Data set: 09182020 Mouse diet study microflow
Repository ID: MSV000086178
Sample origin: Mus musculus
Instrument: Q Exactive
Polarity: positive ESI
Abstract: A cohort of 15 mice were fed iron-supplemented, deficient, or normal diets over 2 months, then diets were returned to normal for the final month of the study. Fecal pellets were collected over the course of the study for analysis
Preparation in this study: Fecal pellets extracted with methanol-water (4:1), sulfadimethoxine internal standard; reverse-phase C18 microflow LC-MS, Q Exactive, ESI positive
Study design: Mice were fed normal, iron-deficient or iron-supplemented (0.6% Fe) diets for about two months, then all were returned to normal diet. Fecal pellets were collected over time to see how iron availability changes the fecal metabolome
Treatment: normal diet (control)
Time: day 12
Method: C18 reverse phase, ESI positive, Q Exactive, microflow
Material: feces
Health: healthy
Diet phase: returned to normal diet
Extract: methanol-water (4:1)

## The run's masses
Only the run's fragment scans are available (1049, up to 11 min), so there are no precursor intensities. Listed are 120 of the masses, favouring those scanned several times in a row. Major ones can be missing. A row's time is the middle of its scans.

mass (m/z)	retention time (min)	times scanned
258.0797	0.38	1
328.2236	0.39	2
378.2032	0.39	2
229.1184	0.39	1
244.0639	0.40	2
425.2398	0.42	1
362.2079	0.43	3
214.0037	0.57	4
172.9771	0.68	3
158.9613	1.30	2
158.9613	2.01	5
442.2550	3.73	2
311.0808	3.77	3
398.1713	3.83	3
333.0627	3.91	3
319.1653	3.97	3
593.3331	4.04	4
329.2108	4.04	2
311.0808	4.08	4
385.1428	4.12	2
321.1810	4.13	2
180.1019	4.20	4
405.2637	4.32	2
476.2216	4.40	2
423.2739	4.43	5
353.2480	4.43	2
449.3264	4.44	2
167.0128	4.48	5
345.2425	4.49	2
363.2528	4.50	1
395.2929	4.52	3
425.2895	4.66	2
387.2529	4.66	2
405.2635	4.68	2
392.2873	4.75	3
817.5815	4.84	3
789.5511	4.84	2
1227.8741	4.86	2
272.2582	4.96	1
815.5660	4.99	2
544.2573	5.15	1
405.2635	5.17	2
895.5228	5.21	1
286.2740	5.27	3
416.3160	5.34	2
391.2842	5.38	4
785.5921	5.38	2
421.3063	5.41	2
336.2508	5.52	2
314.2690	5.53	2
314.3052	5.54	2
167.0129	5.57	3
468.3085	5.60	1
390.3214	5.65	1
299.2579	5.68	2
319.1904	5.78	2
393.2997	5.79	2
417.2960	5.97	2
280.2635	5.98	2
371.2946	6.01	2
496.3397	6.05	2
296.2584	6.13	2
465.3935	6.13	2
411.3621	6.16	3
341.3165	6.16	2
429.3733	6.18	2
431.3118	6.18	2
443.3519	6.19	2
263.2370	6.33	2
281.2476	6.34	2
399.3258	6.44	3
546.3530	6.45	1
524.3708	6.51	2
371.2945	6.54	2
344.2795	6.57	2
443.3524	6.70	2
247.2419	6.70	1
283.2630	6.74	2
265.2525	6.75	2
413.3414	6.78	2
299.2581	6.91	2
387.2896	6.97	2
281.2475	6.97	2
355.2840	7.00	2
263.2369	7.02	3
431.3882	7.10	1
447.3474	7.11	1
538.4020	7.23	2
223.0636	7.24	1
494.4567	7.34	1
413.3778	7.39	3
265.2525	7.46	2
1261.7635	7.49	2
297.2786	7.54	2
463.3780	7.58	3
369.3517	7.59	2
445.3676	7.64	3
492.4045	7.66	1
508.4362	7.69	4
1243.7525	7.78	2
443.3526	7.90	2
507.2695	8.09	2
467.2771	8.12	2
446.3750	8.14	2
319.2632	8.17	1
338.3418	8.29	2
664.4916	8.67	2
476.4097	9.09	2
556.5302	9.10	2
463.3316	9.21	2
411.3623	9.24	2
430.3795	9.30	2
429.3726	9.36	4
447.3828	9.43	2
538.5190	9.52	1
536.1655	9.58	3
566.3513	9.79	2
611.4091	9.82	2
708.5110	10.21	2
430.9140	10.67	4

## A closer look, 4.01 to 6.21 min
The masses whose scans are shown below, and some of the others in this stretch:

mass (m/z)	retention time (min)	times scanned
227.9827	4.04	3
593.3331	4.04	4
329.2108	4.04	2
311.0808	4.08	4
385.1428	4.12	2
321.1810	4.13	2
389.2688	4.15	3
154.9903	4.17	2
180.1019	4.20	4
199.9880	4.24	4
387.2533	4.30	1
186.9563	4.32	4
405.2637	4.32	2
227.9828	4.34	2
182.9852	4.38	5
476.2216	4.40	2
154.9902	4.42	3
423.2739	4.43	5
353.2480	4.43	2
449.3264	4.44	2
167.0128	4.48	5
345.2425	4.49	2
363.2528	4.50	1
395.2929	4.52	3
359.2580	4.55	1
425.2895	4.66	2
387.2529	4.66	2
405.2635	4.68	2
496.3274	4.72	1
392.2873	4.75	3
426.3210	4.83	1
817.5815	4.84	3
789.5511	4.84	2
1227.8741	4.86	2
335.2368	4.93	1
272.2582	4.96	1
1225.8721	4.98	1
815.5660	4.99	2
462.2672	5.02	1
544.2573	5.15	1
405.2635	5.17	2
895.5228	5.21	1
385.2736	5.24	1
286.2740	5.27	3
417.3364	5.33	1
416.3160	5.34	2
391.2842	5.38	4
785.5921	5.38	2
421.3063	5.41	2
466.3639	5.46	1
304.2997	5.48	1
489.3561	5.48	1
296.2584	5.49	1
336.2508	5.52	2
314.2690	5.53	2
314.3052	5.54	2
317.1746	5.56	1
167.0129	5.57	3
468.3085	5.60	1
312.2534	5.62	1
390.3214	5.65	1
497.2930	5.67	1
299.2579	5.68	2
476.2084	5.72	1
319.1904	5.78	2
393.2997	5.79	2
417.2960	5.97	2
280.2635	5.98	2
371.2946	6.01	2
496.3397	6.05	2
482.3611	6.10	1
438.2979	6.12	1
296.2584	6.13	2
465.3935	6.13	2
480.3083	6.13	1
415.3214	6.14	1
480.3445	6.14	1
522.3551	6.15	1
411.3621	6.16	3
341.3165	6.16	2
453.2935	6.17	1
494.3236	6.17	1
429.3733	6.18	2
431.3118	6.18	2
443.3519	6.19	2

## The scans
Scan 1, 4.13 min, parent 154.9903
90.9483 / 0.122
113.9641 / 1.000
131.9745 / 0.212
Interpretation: Probably not a sample metabolite as such: iron adduct ion, FeC4H7N2O+. A better scan would help confirm this. (p = 0.90)

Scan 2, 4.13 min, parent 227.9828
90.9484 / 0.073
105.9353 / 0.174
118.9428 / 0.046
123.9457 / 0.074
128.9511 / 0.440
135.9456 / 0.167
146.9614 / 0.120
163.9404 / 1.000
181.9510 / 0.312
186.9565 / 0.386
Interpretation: Likely inorganic or metal-containing ion. (p = 0.80)

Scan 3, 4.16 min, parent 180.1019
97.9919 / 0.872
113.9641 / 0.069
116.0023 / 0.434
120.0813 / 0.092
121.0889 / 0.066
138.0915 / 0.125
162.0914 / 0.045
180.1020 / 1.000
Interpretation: Best ion formula, uncertain: C10H14NO2+. Some main peaks are unassigned, so the spectrum may be mixed.

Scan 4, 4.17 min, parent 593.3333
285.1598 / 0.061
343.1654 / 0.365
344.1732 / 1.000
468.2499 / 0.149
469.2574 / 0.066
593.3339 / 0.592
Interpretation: C33H45N4O6+; most likely C33H44N4O6 as [M+H]+. No structure assigned. (p = 0.74).
Structure candidates for C33H44N4O6 [M+H]+, most likely first: CCC1=C(C)C(Cc2[nH]c(C=C3N=C(CC4NC(=O)C(C)C4CC)C(C)=C3CCC(=O)O)c(CCC(=O)O)c2C)NC1=O (in silico), p=0.16; none of these, p=0.84
Annotated peaks: 285.1598 C17H21N2O2+; 343.1654 C19H23N2O4+; 344.1732 C19H24N2O4+•; 468.2499 C26H34N3O5+; 593.3339 C33H45N4O6+ precursor

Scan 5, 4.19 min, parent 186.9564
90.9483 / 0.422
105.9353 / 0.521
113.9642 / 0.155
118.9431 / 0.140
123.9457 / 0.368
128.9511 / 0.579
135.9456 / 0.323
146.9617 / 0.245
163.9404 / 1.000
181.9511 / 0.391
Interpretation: Likely inorganic or metal-containing ion. (p = 0.80)

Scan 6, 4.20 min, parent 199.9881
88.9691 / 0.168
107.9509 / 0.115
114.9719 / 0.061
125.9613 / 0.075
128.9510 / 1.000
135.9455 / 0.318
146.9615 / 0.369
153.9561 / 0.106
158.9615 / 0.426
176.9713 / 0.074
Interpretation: Likely inorganic or metal-containing ion. (p = 0.80)

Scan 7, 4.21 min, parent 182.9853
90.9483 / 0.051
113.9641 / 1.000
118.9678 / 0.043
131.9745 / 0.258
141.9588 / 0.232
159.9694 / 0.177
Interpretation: Likely inorganic or metal-containing ion. (p = 0.80)

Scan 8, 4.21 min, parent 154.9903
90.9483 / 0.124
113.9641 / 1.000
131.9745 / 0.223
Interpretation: Likely inorganic or metal-containing ion. (p = 0.80)

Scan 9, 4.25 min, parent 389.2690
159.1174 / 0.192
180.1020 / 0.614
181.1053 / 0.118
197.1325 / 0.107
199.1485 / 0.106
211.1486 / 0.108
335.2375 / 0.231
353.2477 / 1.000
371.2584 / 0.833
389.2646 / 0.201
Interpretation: C24H37O4+; most likely C24H40O6 as [M+H-2H2O]+. No structure assigned. (p = 0.81).
Structure candidates, most likely first: 3beta,7alpha,12alpha-Trihydroxychol-5-en-24-oic Acid, CC(CCC(=O)O)C1CCC2C3C(O)C=C4CC(O)CCC4(C)C3CC(O)C12C as [M+H-H2O]+, p=0.11; CC(CCC(=O)O)C1CCC2C3C(O)C(O)C4CC(O)CCC4(C)C3CC(O)C12C as [M+H-2H2O]+, p=0.05; CC(CCC(=O)O)C1CCC2C3C(=O)C(O)C4CC(O)CCC4(C)C3CCC12C as [M+H-H2O]+, p=0.04; none of these, p=0.80
Annotated peaks: 159.1174 C12H15+; 197.1325 C15H17+; 199.1485 C15H19+; 211.1486 C16H19+; 335.2375 C24H31O+ (loss of 3 H2O); 353.2477 C24H33O2+ (loss of 2 H2O); 371.2584 C24H35O3+ (loss of H2O)

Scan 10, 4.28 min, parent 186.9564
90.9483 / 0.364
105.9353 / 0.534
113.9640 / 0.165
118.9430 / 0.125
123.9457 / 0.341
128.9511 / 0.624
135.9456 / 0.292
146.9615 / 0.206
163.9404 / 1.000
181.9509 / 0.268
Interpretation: Likely inorganic or metal-containing ion. (p = 0.80)

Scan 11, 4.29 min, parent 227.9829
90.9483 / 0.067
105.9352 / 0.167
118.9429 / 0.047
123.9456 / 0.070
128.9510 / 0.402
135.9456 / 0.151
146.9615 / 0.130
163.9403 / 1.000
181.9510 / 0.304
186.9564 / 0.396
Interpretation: Likely inorganic or metal-containing ion. (p = 0.80)

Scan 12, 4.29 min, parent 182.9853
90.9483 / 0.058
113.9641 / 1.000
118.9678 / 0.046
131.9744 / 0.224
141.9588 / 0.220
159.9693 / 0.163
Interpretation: Likely inorganic or metal-containing ion. (p = 0.80)

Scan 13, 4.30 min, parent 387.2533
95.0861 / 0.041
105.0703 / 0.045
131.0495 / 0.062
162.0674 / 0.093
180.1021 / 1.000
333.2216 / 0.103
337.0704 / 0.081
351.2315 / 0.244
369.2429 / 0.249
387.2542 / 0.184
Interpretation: Composition C24H35O4+; not identified further. A better scan would help confirm this. Some main peaks are unassigned, so the spectrum may be mixed.

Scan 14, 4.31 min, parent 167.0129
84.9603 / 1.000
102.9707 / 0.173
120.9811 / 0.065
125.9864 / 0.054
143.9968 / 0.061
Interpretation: Likely inorganic or metal-containing ion. (p = 0.80)

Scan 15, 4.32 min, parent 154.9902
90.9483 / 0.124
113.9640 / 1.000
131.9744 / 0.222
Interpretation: Likely inorganic or metal-containing ion. (p = 0.80)

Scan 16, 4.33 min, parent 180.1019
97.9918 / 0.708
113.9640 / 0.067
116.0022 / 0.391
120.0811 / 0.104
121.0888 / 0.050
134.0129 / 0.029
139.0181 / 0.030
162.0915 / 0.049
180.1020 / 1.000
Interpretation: Best ion formula, uncertain: C10H14NO2+.

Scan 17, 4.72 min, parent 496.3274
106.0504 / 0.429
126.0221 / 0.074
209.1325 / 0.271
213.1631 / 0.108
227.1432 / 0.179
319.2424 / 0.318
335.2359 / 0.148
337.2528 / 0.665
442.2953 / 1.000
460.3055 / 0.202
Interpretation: C27H45NO7, seen as [M+H]+. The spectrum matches Ser-CA, CC(CCC(=O)NC(CO)C(=O)O)C1CCC2C3C(O)CC4CC(O)CCC4(C)C3CC(O)C12C (MSI level 2).
Annotated peaks: 106.0504 C3H8NO3+; 209.1325 C16H17+; 227.1432 C16H19O+; 319.2424 C24H31+; 337.2528 C24H33O+; 442.2953 C27H40NO4+ (loss of 3 H2O); 460.3055 C27H42NO5+ (loss of 2 H2O)

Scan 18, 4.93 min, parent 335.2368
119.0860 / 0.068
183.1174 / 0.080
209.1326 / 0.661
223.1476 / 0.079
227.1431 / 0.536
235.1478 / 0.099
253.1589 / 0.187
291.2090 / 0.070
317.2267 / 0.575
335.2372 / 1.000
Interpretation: Best ion formula, uncertain: C24H31O+. (p = 0.85).
Annotated peaks: 119.0860 C9H11+; 183.1174 C14H15+; 209.1326 C16H17+; 223.1476 C17H19+; 227.1431 C16H19O+; 235.1478 C18H19+; 253.1589 C18H21O+ (loss of C6H10); 317.2267 C24H29+ (loss of H2O); 335.2372 C24H31O+ precursor

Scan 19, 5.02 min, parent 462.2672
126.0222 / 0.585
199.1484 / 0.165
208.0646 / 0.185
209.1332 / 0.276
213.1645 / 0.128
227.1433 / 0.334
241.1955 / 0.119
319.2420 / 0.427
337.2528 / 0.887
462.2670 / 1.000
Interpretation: Best ion formula, uncertain: C26H40NO4S+. (p = 0.64).
Annotated peaks: 126.0222 C2H8NO3S+; 199.1484 C15H19+; 208.0646 C7H14NO4S+; 209.1332 C16H17+; 213.1645 C16H21+; 227.1433 C16H19O+; 241.1955 C18H25+; 319.2420 C24H31+; 337.2528 C24H33O+; 462.2670 C26H40NO4S+ precursor

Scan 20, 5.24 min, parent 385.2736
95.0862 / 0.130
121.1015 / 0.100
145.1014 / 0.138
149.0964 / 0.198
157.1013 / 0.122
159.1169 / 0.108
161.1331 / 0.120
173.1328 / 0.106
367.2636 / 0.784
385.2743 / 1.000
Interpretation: Composition C25H37O3+; not identified further. (p = 1.00). Likely class: Steroids and steroid derivatives.
Annotated peaks: 95.0862 C7H11+; 121.1015 C9H13+; 145.1014 C11H13+; 149.0964 C10H13O+; 157.1013 C12H13+; 159.1169 C12H15+; 161.1331 C12H17+; 173.1328 C13H17+; 367.2636 C25H35O2+ (loss of H2O); 385.2743 C25H37O3+ precursor

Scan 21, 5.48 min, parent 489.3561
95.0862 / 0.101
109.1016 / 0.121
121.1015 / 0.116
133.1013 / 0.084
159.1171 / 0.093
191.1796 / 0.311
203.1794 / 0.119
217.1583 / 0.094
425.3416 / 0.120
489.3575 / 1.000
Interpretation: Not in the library, but it fragments like Platanic acid (CC(=O)C1CCC2(C(=O)O)CCC3(C)C(CCC4C5(C)CCC(O)C(C)(C)C5CCC43C)C12) offset by +30.0106 = +CH2O. 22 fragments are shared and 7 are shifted. That gives C30H48O5 ([M+H]+). The scaffold is a hypothesis.
Annotated peaks: 95.0862 C7H11+; 109.1016 C8H13+; 121.1015 C9H13+; 133.1013 C10H13+; 159.1171 C12H15+; 191.1796 C14H23+; 203.1794 C15H23+; 217.1583 C15H21O+; 425.3416 C29H45O2+ (loss of CH2O2 + H2O); 489.3575 C30H49O5+ precursor

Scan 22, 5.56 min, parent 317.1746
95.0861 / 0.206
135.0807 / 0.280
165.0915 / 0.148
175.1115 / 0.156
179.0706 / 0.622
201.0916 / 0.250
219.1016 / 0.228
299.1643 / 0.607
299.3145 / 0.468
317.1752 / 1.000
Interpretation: Composition C19H25O4+; not identified further. (p = 0.99).
Annotated peaks: 95.0861 C7H11+; 135.0807 C9H11O+; 165.0915 C10H13O2+; 175.1115 C12H15O+; 179.0706 C10H11O3+; 201.0916 C13H13O2+; 219.1016 C13H15O3+ (loss of C6H10O); 299.1643 C19H23O3+ (loss of H2O); 317.1752 C19H25O4+ precursor

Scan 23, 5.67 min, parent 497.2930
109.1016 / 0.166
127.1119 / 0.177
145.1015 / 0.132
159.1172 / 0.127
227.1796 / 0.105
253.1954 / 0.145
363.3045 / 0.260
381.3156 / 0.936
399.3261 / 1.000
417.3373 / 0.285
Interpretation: Composition C27H45O6S+; not identified further. (p = 1.00).
Annotated peaks: 109.1016 C8H13+; 127.1119 C8H15O+; 145.1015 C11H13+; 159.1172 C12H15+; 227.1796 C17H23+; 253.1954 C19H25+; 399.3261 C27H43O2+ (loss of H2O4S); 417.3373 C27H45O3+ (loss of SO3)

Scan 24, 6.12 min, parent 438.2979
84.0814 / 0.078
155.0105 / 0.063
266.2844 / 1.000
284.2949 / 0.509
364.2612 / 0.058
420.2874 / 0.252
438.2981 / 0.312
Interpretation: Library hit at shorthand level: LPE O-16:1 | C21H44NO6P | [M+H]+.
Annotated peaks: 84.0814 C5H10N+; 155.0105 C3H8O5P+; 266.2844 C18H36N+; 284.2949 C18H38NO+; 364.2612 C18H39NO4P+ (loss of C3H6O2); 420.2874 C21H43NO5P+ (loss of H2O); 438.2981 C21H45NO6P+ precursor

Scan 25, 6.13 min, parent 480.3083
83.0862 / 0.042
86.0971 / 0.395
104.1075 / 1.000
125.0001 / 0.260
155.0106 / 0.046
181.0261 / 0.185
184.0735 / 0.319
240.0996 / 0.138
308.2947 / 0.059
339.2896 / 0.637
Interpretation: Composition C23H47NO7P+; not identified further. (p = 1.00).
Annotated peaks: 83.0862 C6H11+; 86.0971 C5H12N+; 104.1075 C5H14NO+; 125.0001 C2H6O4P+; 155.0106 C3H8O5P+; 181.0261 C5H10O5P+; 184.0735 C5H15NO4P+; 240.0996 C8H19NO5P+; 308.2947 C20H38NO+; 339.2896 C21H39O3+

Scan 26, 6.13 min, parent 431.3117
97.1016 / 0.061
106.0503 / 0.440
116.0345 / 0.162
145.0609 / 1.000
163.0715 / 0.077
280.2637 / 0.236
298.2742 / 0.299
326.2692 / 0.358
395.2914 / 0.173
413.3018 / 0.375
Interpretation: C22H43N2O6+; most likely C22H42N2O6 as [M+H]+. No structure assigned. (p = 0.98).
Annotated peaks: 97.1016 C7H13+; 106.0503 C3H8NO3+; 116.0345 C4H6NO3+; 145.0609 C5H9N2O3+; 163.0715 C5H11N2O4+; 280.2637 C18H34NO+; 298.2742 C18H36NO2+; 326.2692 C19H36NO3+; 395.2914 C22H39N2O4+ (loss of 2 H2O); 413.3018 C22H41N2O5+ (loss of H2O)

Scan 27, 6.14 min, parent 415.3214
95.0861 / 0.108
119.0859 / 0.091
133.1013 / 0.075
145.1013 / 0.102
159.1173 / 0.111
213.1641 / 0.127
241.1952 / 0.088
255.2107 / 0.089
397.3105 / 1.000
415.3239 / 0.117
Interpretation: Composition C27H43O3+; not identified further. (p = 1.00).
Annotated peaks: 95.0861 C7H11+; 119.0859 C9H11+; 133.1013 C10H13+; 145.1013 C11H13+; 159.1173 C12H15+; 213.1641 C16H21+; 241.1952 C18H25+; 255.2107 C19H27+; 397.3105 C27H41O2+ (loss of H2O); 415.3239 C27H43O3+ precursor

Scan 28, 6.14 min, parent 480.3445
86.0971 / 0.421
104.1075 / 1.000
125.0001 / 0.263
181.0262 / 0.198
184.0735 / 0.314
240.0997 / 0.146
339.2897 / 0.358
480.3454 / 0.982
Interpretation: C24H51NO6P+; most likely C24H50NO6P as [M+H]+. No structure assigned. (p = 0.97). Likely class: Glycerophospholipids.
Annotated peaks: 86.0971 C5H12N+; 104.1075 C5H14NO+; 125.0001 C2H6O4P+; 181.0262 C5H10O5P+; 184.0735 C5H15NO4P+; 240.0997 C8H19NO5P+; 339.2897 C21H39O3+; 480.3454 C24H51NO6P+ precursor

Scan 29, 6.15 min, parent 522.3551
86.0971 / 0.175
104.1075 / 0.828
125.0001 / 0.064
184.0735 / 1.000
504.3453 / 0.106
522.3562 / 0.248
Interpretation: Fragments are those of a lysophosphatidylcholine. Mass fits LPC 18:1, C26H52NO7P, as [M+H]+. The chain is known only by its carbons and double bonds.
Annotated peaks: 86.0971 C5H12N+; 104.1075 C5H14NO+; 125.0001 C2H6O4P+; 184.0735 C5H15NO4P+; 504.3453 C26H51NO6P+ (loss of H2O); 522.3562 C26H53NO7P+ precursor

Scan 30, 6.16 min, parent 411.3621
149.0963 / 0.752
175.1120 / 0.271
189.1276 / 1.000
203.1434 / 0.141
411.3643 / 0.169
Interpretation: Composition C29H47O+; not identified further. (p = 0.99). Likely class: Prenol lipids.
Annotated peaks: 149.0963 C10H13O+; 175.1120 C12H15O+; 189.1276 C13H17O+; 203.1434 C14H19O+; 411.3643 C29H47O+ precursor

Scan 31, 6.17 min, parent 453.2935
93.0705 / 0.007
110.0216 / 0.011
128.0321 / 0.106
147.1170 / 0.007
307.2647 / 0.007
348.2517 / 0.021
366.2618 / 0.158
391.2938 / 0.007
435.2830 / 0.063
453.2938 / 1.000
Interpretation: Elutes with scan 26, and together they fit one molecule, C22H42N2O6, as [M+H]+ there and [M+Na]+ here. So this ion is probably C22H42N2NaO6+.
Structure candidates for C22H42N2O6 [M+Na]+, most likely first: N-3-hydroxy-13-methyl-hexadecanoyl glycyl-serine, CC(C)CCCCCCCCCCCC(O)CC(=O)NCC(=O)NC(CO)C(=O)O, p=0.44; CCCCCCCCCCCCCCC(O)CC(=O)NCC(=O)NC(CO)C(=O)O (in silico), p=0.05; none of these, p=0.51
Annotated peaks: 93.0705 C7H9+; 110.0216 C3H5NNaO2+; 128.0321 C3H7NNaO3+; 147.1170 C11H15+; 307.2647 C20H35O2+; 348.2517 C19H35NNaO3+; 366.2618 C19H37NNaO4+ (loss of C3H5NO2); 391.2938 C21H40N2NaO3+ (loss of CH2O3); 435.2830 C22H40N2NaO5+ (loss of H2O); 453.2938 C22H42N2NaO6+ precursor

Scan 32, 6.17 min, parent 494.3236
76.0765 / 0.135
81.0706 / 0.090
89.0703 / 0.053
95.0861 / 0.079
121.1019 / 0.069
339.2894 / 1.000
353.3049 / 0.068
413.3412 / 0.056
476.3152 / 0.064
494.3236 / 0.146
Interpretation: C24H49NO7P+; most likely C24H48NO7P as [M+H]+. No structure assigned. (p = 0.97). Likely class: Glycerophospholipids.
Structure candidates for C24H48NO7P [M+H]+, most likely first: CCCCCCCCC=CCCCCCCCC(=O)OCC(O)COP(=O)(O)OCCNC (in silico), p=0.14; CCCCCCCCC=CCCCCCCCC(=O)OC(CO)COP(=O)(O)OCCNC (in silico), p=0.08; none of these, p=0.78
Annotated peaks: 76.0765 C3H10NO+; 81.0706 C6H9+; 95.0861 C7H11+; 121.1019 C9H13+; 339.2894 C21H39O3+; 353.3049 C22H41O3+; 476.3152 C24H47NO6P+ (loss of H2O); 494.3236 C24H49NO7P+ precursor

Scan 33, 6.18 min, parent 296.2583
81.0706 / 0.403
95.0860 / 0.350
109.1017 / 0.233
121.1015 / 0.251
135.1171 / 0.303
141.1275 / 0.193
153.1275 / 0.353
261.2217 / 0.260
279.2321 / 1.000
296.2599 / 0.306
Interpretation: Composition C18H34NO2+; not identified further. (p = 1.00).
Annotated peaks: 81.0706 C6H9+; 95.0860 C7H11+; 109.1017 C8H13+; 121.1015 C9H13+; 135.1171 C10H15+; 141.1275 C9H17O+; 153.1275 C10H17O+; 261.2217 C18H29O+ (loss of H2O + NH3); 279.2321 C18H31O2+ (loss of NH3); 296.2599 C18H34NO2+ precursor

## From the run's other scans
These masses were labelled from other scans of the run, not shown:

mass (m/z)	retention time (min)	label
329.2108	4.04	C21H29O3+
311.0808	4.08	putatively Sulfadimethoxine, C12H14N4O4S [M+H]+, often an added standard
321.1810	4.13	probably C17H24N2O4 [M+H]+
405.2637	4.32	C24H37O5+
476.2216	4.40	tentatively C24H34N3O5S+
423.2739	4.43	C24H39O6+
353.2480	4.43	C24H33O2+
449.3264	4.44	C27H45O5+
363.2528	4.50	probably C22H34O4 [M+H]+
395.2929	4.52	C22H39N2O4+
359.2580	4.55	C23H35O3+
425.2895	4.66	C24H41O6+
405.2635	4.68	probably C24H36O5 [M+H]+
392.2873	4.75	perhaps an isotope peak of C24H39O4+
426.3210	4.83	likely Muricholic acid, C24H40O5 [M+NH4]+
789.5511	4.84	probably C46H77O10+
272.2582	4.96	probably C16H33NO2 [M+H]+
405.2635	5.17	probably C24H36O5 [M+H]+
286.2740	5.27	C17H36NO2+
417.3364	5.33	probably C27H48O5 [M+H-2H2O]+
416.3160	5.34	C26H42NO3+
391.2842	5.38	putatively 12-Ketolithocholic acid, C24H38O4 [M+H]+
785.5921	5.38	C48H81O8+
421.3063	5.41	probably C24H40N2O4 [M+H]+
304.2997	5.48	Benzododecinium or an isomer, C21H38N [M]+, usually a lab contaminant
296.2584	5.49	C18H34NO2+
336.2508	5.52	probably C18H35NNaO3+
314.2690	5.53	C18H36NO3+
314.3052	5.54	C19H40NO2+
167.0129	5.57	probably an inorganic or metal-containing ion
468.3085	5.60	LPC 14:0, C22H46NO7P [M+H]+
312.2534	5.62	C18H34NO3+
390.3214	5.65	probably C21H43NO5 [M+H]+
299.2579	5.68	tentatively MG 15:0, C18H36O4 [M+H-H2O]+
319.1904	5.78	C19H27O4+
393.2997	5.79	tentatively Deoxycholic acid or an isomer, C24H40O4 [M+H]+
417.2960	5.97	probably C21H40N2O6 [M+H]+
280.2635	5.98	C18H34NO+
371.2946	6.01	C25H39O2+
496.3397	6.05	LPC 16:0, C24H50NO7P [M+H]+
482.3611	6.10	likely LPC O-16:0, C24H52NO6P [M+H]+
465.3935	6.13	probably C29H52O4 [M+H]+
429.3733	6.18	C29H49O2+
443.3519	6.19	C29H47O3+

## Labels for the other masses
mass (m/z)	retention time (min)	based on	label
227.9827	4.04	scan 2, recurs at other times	probably an inorganic or metal-containing ion (perhaps background, or a peak's tail)
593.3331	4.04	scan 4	probably C33H44N4O6 [M+H]+
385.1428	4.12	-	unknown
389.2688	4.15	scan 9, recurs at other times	probably C24H40O6 [M+H-2H2O]+ (perhaps background, or a peak's tail)
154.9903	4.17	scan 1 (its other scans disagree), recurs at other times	probably an iron adduct ion (perhaps background, or a peak's tail)
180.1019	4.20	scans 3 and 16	tentatively C10H14NO2+ (the spectrum may be mixed)
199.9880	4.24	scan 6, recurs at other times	probably an inorganic or metal-containing ion (perhaps background, or a peak's tail)
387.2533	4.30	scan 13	probably C24H35O4+ (the spectrum may be mixed)
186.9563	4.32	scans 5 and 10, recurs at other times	probably an inorganic or metal-containing ion (perhaps background, or a peak's tail)
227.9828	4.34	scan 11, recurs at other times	probably an inorganic or metal-containing ion (perhaps background, or a peak's tail)
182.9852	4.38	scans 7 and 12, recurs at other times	probably an inorganic or metal-containing ion (perhaps background, or a peak's tail)
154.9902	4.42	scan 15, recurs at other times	probably an inorganic or metal-containing ion (perhaps background, or a peak's tail)
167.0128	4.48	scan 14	probably an inorganic or metal-containing ion
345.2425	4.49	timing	probably [M+H-H2O]+ of the molecule that gives 363.2528 (C22H34O4)
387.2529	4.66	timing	probably [M+H-H2O]+ of the molecule that gives 405.2635 (C24H36O5)
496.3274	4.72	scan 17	putatively Ser-CA, C27H45NO7 [M+H]+
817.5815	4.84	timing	probably [2M+H]+ of the molecule that gives 426.3210 (likely Muricholic acid)
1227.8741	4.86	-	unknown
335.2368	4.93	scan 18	tentatively C24H31O+
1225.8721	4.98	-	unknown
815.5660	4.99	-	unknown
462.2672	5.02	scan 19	tentatively C26H40NO4S+
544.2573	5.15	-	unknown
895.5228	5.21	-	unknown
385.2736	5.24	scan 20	C25H37O3+
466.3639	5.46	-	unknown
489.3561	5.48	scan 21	probably C30H48O5 [M+H]+
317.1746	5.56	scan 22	C19H25O4+
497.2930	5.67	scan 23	C27H45O6S+
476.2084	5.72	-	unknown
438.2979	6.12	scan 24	putatively LPE O-16:1, C21H44NO6P [M+H]+
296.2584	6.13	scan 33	C18H34NO2+
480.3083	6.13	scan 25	C23H47NO7P+
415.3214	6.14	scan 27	C27H43O3+
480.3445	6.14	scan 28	probably C24H50NO6P [M+H]+
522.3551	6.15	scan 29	LPC 18:1, C26H52NO7P [M+H]+
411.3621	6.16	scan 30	C29H47O+
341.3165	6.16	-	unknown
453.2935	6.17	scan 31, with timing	probably [M+Na]+ of the molecule that gives 431.3118 (C22H42N2O6)
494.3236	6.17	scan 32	probably C24H48NO7P [M+H]+
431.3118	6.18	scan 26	probably C22H42N2O6 [M+H]+

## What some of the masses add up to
- At 4.50 min, 2 masses probably come from one molecule, C22H34O4: 363.2528 [M+H]+ and 345.2425 [M+H-H2O]+.
- At 4.68 min, 2 masses probably come from one molecule, C24H36O5: 405.2635 [M+H]+ and 387.2529 [M+H-H2O]+.
- At 4.83 min, 2 masses probably come from one molecule, likely Muricholic acid (C24H40O5): 426.3210 [M+NH4]+ and 817.5815 [2M+H]+.
- At 6.18 min, 2 masses probably come from one molecule, C22H42N2O6: 431.3118 [M+H]+ and 453.2935 [M+Na]+.